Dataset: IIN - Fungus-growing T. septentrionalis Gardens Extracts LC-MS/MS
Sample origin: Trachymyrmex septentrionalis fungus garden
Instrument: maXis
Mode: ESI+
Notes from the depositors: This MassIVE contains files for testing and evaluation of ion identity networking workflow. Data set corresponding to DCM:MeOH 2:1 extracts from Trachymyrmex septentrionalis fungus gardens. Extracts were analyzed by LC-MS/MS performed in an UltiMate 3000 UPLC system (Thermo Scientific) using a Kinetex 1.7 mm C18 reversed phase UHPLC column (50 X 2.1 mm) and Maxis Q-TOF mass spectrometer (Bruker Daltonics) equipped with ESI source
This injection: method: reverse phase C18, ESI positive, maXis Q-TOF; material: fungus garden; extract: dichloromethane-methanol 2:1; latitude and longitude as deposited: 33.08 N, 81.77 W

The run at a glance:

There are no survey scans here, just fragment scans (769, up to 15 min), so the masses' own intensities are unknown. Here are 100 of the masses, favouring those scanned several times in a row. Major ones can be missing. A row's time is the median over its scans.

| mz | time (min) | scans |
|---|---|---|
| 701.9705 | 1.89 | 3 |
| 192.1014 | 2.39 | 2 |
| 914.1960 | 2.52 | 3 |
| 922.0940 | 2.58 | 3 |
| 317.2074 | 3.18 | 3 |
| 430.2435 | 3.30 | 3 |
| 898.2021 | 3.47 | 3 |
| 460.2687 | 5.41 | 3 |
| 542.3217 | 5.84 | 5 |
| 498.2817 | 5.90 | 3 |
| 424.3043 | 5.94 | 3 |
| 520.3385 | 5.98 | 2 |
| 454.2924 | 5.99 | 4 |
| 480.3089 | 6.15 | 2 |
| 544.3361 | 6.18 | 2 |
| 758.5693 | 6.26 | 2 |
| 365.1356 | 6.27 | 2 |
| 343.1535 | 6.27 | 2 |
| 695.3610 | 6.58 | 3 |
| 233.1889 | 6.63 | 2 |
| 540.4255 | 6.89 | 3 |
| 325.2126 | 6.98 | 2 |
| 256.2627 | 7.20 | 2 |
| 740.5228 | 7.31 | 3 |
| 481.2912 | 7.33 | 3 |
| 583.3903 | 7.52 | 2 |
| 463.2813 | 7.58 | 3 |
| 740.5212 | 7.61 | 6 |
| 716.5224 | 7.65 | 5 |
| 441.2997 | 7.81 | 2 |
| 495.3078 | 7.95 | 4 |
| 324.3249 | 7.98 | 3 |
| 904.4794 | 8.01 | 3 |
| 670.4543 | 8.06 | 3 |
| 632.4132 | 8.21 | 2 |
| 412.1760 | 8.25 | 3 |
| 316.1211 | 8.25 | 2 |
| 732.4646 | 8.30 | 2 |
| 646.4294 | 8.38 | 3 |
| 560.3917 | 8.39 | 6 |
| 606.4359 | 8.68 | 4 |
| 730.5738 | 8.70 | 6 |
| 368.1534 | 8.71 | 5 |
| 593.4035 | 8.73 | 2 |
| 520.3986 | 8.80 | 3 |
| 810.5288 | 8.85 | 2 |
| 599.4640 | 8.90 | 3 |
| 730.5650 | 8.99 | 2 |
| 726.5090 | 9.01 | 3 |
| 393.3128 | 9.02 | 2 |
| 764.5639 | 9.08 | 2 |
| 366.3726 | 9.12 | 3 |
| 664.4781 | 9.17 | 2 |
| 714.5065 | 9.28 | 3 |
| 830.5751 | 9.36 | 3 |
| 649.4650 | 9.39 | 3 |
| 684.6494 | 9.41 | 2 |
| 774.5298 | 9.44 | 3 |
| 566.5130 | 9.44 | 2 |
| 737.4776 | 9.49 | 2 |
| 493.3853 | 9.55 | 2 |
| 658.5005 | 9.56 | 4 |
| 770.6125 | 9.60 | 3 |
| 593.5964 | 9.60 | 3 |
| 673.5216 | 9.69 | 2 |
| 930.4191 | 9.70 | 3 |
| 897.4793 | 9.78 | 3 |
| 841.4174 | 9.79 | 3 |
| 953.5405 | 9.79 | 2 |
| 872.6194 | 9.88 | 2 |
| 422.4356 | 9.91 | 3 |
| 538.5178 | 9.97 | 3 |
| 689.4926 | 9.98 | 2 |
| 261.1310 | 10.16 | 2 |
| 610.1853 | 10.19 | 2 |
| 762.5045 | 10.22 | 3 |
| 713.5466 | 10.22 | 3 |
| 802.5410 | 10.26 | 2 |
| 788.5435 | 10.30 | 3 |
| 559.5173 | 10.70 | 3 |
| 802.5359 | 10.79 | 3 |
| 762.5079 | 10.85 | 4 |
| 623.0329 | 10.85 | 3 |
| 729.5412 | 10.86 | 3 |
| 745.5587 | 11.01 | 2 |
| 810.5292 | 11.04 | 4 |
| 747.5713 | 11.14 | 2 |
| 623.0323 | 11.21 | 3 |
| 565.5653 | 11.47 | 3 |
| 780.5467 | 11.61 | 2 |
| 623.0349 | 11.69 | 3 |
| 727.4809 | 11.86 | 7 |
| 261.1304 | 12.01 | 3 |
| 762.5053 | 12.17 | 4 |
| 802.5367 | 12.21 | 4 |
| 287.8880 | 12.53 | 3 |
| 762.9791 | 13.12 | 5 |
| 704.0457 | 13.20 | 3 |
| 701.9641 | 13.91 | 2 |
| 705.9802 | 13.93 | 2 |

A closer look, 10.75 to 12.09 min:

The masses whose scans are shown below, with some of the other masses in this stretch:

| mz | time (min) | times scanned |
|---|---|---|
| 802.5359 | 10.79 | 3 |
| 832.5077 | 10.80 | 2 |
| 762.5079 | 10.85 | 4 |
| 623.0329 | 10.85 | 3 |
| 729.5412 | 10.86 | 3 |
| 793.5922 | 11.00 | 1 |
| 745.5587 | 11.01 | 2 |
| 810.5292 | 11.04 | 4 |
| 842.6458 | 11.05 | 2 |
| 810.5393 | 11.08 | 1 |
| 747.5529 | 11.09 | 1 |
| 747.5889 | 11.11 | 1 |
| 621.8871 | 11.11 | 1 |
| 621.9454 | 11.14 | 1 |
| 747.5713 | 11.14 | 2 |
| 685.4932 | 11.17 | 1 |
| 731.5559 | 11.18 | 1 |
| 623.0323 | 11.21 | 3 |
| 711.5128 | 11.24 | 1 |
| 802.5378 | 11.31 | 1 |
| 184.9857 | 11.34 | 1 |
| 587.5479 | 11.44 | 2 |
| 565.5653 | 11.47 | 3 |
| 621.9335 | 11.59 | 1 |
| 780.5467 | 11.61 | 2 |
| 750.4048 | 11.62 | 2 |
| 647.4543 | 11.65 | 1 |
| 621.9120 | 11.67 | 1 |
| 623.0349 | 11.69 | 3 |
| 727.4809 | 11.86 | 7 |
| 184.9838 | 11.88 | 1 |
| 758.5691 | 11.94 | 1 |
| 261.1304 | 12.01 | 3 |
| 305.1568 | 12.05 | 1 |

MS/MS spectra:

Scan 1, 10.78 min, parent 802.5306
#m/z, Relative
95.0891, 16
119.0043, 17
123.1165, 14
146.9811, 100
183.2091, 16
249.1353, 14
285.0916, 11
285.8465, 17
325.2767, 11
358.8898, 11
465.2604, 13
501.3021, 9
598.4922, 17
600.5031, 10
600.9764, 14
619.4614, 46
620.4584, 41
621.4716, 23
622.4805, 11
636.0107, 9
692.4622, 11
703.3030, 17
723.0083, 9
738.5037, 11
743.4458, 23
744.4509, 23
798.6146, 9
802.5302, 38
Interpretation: Tentatively the lipid PC 36:5 (C44H78NO8P, [M+Na]+). A better scan would help confirm this.
Fragment ions: 123.1165: C9H15+; 146.9811: C2H5NaO4P+; 183.2091: C13H27+; 285.0916: C20H13O2+; 744.4509: C40H68NNaO8P+ (loss of C4H10); 802.5302: C44H78NNaO8P+ precursor

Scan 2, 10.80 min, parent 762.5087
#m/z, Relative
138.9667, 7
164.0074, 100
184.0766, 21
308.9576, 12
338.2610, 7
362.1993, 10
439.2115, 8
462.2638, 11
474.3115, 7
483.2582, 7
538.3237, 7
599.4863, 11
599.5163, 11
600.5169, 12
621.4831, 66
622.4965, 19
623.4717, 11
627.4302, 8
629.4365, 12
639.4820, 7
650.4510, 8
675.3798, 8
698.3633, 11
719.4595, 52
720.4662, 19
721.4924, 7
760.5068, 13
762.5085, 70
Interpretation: Tentative composition C41H74NNaO8P+. A better scan would help confirm this.
Fragment ions: 164.0074: C2H8NNaO4P+; 184.0766: C12H10NO+; 462.2638: C22H41NO7P+; 538.3237: C27H50NNaO6P+; 599.5163: C36H72O4P+; 621.4831: C39H66NaO4+; 719.4595: C39H69NaO8P+ (loss of C2H5N); 762.5085: C41H74NNaO8P+ precursor

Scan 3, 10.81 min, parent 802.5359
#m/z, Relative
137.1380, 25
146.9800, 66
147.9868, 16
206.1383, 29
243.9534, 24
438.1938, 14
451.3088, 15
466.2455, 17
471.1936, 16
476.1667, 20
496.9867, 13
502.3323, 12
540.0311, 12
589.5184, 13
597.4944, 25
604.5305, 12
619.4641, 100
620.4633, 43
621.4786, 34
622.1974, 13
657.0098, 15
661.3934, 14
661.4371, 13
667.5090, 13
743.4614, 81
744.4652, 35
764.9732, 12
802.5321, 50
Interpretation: Probably PC 36:5, C44H78NO8P, as [M+Na]+.
Fragment ions: 206.1383: C9H20NO4+; 597.4944: C34H71NaO4P+; 661.4371: C42H62O4P+; 743.4614: C41H69NaO8P+ (loss of C3H9N); 802.5321: C44H78NNaO8P+ precursor

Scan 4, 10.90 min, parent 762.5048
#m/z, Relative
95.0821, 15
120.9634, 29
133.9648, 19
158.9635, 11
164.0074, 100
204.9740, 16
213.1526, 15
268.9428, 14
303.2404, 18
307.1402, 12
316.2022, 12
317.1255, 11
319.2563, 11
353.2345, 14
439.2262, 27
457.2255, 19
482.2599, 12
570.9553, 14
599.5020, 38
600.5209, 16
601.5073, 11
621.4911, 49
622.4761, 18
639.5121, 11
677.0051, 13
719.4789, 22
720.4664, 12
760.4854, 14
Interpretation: C41H74NNaO8P+; most likely C41H74NO8P as [M+Na]+. No structure assigned.
Fragment ions: 133.9648: C2HNO4P+; 164.0074: C2H8NNaO4P+; 482.2599: C23H42NNaO6P+

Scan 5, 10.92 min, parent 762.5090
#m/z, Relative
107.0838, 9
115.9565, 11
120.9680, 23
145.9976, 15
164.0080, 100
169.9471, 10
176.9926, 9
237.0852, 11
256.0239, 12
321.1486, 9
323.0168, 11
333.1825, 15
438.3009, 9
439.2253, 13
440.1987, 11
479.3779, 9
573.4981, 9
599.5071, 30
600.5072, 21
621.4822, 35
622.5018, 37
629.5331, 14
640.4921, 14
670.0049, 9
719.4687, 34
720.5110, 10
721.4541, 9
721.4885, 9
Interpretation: Tentative composition C41H74NNaO8P+. A better scan would help confirm this.
Fragment ions: 120.9680: C2H2O4P+; 145.9976: C2H6NNaO3P+; 164.0080: C2H8NNaO4P+; 169.9471: CHNO7P+; 176.9926: C3H7NaO5P+; 237.0852: C7H19NaO5P+; 599.5071: C39H67O4+; 621.4822: C39H66NaO4+

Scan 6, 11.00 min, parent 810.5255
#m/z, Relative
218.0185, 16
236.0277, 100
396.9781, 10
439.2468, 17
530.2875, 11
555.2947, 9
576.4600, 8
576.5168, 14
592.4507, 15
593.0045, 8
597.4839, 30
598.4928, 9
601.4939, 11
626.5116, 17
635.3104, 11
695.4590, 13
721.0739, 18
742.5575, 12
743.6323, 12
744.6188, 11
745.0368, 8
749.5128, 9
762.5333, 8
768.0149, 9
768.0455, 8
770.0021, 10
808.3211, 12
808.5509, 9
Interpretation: Tentative composition C42H78NNaO10P+.
Fragment ions: 218.0185: C5H10NNaO5P+; 762.5333: C40H77NO10P+ (loss of C2HNa)

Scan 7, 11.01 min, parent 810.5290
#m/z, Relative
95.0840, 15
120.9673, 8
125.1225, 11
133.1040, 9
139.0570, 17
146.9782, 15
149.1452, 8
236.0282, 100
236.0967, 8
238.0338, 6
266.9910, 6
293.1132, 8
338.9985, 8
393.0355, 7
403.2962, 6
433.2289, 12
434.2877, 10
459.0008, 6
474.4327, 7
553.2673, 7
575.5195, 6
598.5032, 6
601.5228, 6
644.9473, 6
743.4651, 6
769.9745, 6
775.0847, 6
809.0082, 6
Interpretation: C42H78NNaO10P+; most likely C42H78NO10P as [M+Na]+. No structure assigned. A better scan would help confirm this.
Fragment ions: 120.9673: C2H2O4P+; 236.0282: C5H12NNaO6P+; 474.4327: C31H56NO2+; 601.5228: C39H69O4+

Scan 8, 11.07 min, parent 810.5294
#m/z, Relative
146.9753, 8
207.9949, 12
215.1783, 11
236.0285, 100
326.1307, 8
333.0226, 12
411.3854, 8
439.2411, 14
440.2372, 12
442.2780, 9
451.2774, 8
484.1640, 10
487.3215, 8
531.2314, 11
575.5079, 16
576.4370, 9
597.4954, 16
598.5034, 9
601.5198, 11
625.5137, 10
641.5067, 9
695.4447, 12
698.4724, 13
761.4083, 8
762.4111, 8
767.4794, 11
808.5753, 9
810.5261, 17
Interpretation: Tentative composition C42H78NNaO10P+. A better scan would help confirm this.
Fragment ions: 236.0285: C5H12NNaO6P+; 451.2774: C20H45NaO7P+; 767.4794: C40H73NaO10P+ (loss of C2H5N); 810.5261: C42H78NNaO10P+ precursor

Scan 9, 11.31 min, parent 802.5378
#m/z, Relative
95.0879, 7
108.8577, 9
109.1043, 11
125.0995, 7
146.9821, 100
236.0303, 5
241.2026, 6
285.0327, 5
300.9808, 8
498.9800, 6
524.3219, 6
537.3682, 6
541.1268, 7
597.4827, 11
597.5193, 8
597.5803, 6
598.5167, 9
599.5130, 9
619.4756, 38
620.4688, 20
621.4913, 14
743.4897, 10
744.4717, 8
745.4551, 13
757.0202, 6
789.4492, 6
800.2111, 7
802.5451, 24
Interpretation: Tentative composition C44H78NNaO8P+.
Fragment ions: 146.9821: C2H5NaO4P+; 619.4756: C41H63O4+; 621.4913: C41H65O4+

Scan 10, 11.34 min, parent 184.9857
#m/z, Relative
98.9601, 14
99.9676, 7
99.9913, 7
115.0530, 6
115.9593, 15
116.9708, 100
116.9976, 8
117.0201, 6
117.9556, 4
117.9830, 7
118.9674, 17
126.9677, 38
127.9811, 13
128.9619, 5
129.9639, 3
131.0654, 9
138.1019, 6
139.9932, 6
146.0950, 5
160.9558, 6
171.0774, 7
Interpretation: Reads as inorganic or metal-containing ion.

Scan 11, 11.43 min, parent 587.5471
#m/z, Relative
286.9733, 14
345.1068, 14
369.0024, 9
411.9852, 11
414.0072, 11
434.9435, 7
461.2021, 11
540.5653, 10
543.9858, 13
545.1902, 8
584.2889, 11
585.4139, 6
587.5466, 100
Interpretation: The ion is C36H72N2NaO2+. Another ion of the same compound would help confirm this.

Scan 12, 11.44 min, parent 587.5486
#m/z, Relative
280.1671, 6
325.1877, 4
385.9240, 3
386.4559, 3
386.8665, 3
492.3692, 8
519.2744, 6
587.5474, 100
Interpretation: The ion is C36H72N2NaO2+. Another ion of the same compound would help confirm this.

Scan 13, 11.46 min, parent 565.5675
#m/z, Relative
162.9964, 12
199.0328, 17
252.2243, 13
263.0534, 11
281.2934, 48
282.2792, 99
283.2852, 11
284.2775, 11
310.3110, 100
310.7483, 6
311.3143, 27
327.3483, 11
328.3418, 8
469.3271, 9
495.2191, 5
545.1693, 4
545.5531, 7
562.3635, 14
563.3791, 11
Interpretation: Tentatively N-[2-(hexadecanoylamino)ethyl]octadecanamide, CCCCCCCCCCCCCCCCCC(=O)NCCNC(=O)CCCCCCCCCCCCCCC or a related isomer (C36H72N2O2, [M+H]+). A better scan would help confirm this.
Fragment ions: 281.2934: C18H37N2+; 282.2792: C18H36NO+; 310.3110: C20H40NO+

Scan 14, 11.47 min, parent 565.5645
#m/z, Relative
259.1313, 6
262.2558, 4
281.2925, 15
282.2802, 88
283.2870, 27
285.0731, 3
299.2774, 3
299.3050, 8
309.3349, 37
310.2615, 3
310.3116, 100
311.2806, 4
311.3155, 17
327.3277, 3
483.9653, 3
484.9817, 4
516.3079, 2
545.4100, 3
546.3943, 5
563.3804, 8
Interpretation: [M+H]+ of C36H72N2O2; probably N-[2-(hexadecanoylamino)ethyl]octadecanamide, CCCCCCCCCCCCCCCCCC(=O)NCCNC(=O)CCCCCCCCCCCCCCC or a near isomer.
Fragment ions: 281.2925: C18H37N2+; 282.2802: C18H36NO+; 299.3050: C18H39N2O+; 310.3116: C20H40NO+

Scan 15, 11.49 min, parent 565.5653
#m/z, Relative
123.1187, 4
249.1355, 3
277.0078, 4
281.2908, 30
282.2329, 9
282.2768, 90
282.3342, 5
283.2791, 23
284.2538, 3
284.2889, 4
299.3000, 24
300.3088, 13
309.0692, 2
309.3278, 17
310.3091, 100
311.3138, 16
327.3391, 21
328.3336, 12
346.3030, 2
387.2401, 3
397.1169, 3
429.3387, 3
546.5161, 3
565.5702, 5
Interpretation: [M+H]+ of C36H72N2O2; probably N-[2-(hexadecanoylamino)ethyl]octadecanamide, CCCCCCCCCCCCCCCCCC(=O)NCCNC(=O)CCCCCCCCCCCCCCC or a near isomer. Likely class: Fatty Acyls. A better scan would help confirm this.
Fragment ions: 282.2768: C18H36NO+; 309.3278: C20H41N2+; 310.3091: C20H40NO+; 327.3391: C20H43N2O+; 565.5702: C36H73N2O2+ precursor

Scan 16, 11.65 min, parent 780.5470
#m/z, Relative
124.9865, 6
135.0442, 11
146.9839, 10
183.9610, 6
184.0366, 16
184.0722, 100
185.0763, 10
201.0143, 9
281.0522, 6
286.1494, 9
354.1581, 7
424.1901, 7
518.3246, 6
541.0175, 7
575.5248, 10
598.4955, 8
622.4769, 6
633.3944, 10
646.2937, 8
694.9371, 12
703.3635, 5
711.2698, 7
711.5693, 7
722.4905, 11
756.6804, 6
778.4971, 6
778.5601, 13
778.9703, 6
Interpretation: Tentatively the lipid PC 36:5 (C44H78NO8P, [M+H]+).
Fragment ions: 135.0442: C8H7O2+; 146.9839: C4H4O4P+; 184.0366: C4H11NO5P+; 184.0722: C5H15NO4P+; 201.0143: C4H10O7P+; 518.3246: C26H49NO7P+; 622.4769: C33H69NO7P+

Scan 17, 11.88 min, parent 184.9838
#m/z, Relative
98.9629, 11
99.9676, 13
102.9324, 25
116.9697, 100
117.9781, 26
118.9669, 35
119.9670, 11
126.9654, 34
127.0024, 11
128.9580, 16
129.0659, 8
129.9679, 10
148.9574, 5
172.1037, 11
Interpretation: Reads as inorganic or metal-containing ion.

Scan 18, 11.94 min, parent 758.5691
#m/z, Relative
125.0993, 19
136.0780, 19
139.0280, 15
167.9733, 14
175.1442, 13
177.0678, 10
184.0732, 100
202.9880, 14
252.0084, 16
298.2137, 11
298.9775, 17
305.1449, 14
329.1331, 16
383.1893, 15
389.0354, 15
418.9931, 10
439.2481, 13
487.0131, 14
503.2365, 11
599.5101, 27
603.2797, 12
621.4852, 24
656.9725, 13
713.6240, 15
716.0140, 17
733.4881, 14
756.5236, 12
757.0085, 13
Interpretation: [M+H]+ of PC 34:2, C42H80NO8P (rule-based lipid annotation). Sum composition; the individual chains are not resolved.
Fragment ions: 177.0678: C7H14O3P+; 184.0732: C5H15NO4P+; 439.2481: C20H40O8P+

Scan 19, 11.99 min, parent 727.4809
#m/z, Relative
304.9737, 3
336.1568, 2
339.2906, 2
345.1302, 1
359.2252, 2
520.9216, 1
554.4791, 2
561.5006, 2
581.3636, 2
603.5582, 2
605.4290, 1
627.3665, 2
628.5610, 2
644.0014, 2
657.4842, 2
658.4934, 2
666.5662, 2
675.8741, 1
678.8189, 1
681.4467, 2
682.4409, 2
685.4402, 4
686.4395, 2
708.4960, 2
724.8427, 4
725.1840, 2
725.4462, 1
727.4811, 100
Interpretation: Tentative composition C45H69NaO4P+. Another ion of the same compound would help confirm this.

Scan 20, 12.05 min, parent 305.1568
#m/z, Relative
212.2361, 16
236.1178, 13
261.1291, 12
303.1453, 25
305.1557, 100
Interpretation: Tentative composition C12H26NaO7+.

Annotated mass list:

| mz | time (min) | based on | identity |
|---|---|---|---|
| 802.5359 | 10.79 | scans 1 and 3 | likely PC 36:5, C44H78NO8P [M+Na]+ |
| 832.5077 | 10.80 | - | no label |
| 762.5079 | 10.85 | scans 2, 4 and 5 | probably C41H74NO8P [M+Na]+ |
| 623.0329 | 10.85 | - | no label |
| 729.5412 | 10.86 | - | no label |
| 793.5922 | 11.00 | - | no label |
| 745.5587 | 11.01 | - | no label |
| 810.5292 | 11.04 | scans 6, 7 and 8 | probably C42H78NO10P [M+Na]+ |
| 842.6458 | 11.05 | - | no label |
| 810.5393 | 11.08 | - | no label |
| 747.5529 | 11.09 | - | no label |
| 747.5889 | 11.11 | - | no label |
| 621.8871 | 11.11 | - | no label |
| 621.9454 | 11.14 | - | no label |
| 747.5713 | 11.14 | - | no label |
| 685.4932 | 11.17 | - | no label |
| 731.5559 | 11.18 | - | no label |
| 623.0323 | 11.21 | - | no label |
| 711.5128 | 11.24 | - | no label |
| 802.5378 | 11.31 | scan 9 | tentatively C44H78NNaO8P+ |
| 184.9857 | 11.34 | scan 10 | probably an inorganic or metal-containing ion |
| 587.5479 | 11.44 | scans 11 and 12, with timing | probably [M+Na]+ of the molecule that gives 565.5653 (likely N-[2-(hexadecanoylamino)ethyl]octadecanamide or an isomer), usually a lab contaminant |
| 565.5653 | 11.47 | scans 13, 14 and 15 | likely N-[2-(hexadecanoylamino)ethyl]octadecanamide or an isomer, C36H72N2O2 [M+H]+, usually a lab contaminant |
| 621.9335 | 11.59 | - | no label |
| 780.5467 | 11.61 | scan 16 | tentatively PC 36:5, C44H78NO8P [M+H]+ |
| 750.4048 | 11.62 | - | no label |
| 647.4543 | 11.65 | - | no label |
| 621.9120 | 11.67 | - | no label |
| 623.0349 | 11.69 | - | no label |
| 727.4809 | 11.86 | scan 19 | tentatively C45H69NaO4P+ |
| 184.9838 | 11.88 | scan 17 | probably an inorganic or metal-containing ion |
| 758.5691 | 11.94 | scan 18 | PC 34:2, C42H80NO8P [M+H]+ |
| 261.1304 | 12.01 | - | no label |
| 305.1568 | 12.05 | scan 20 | tentatively C12H26NaO7+ |

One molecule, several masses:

- At 11.47 min, 2 masses probably come from one molecule, likely N-[2-(hexadecanoylamino)ethyl]octadecanamide or an isomer (C36H72N2O2), usually a lab contaminant: 565.5653 [M+H]+ and 587.5479 [M+Na]+.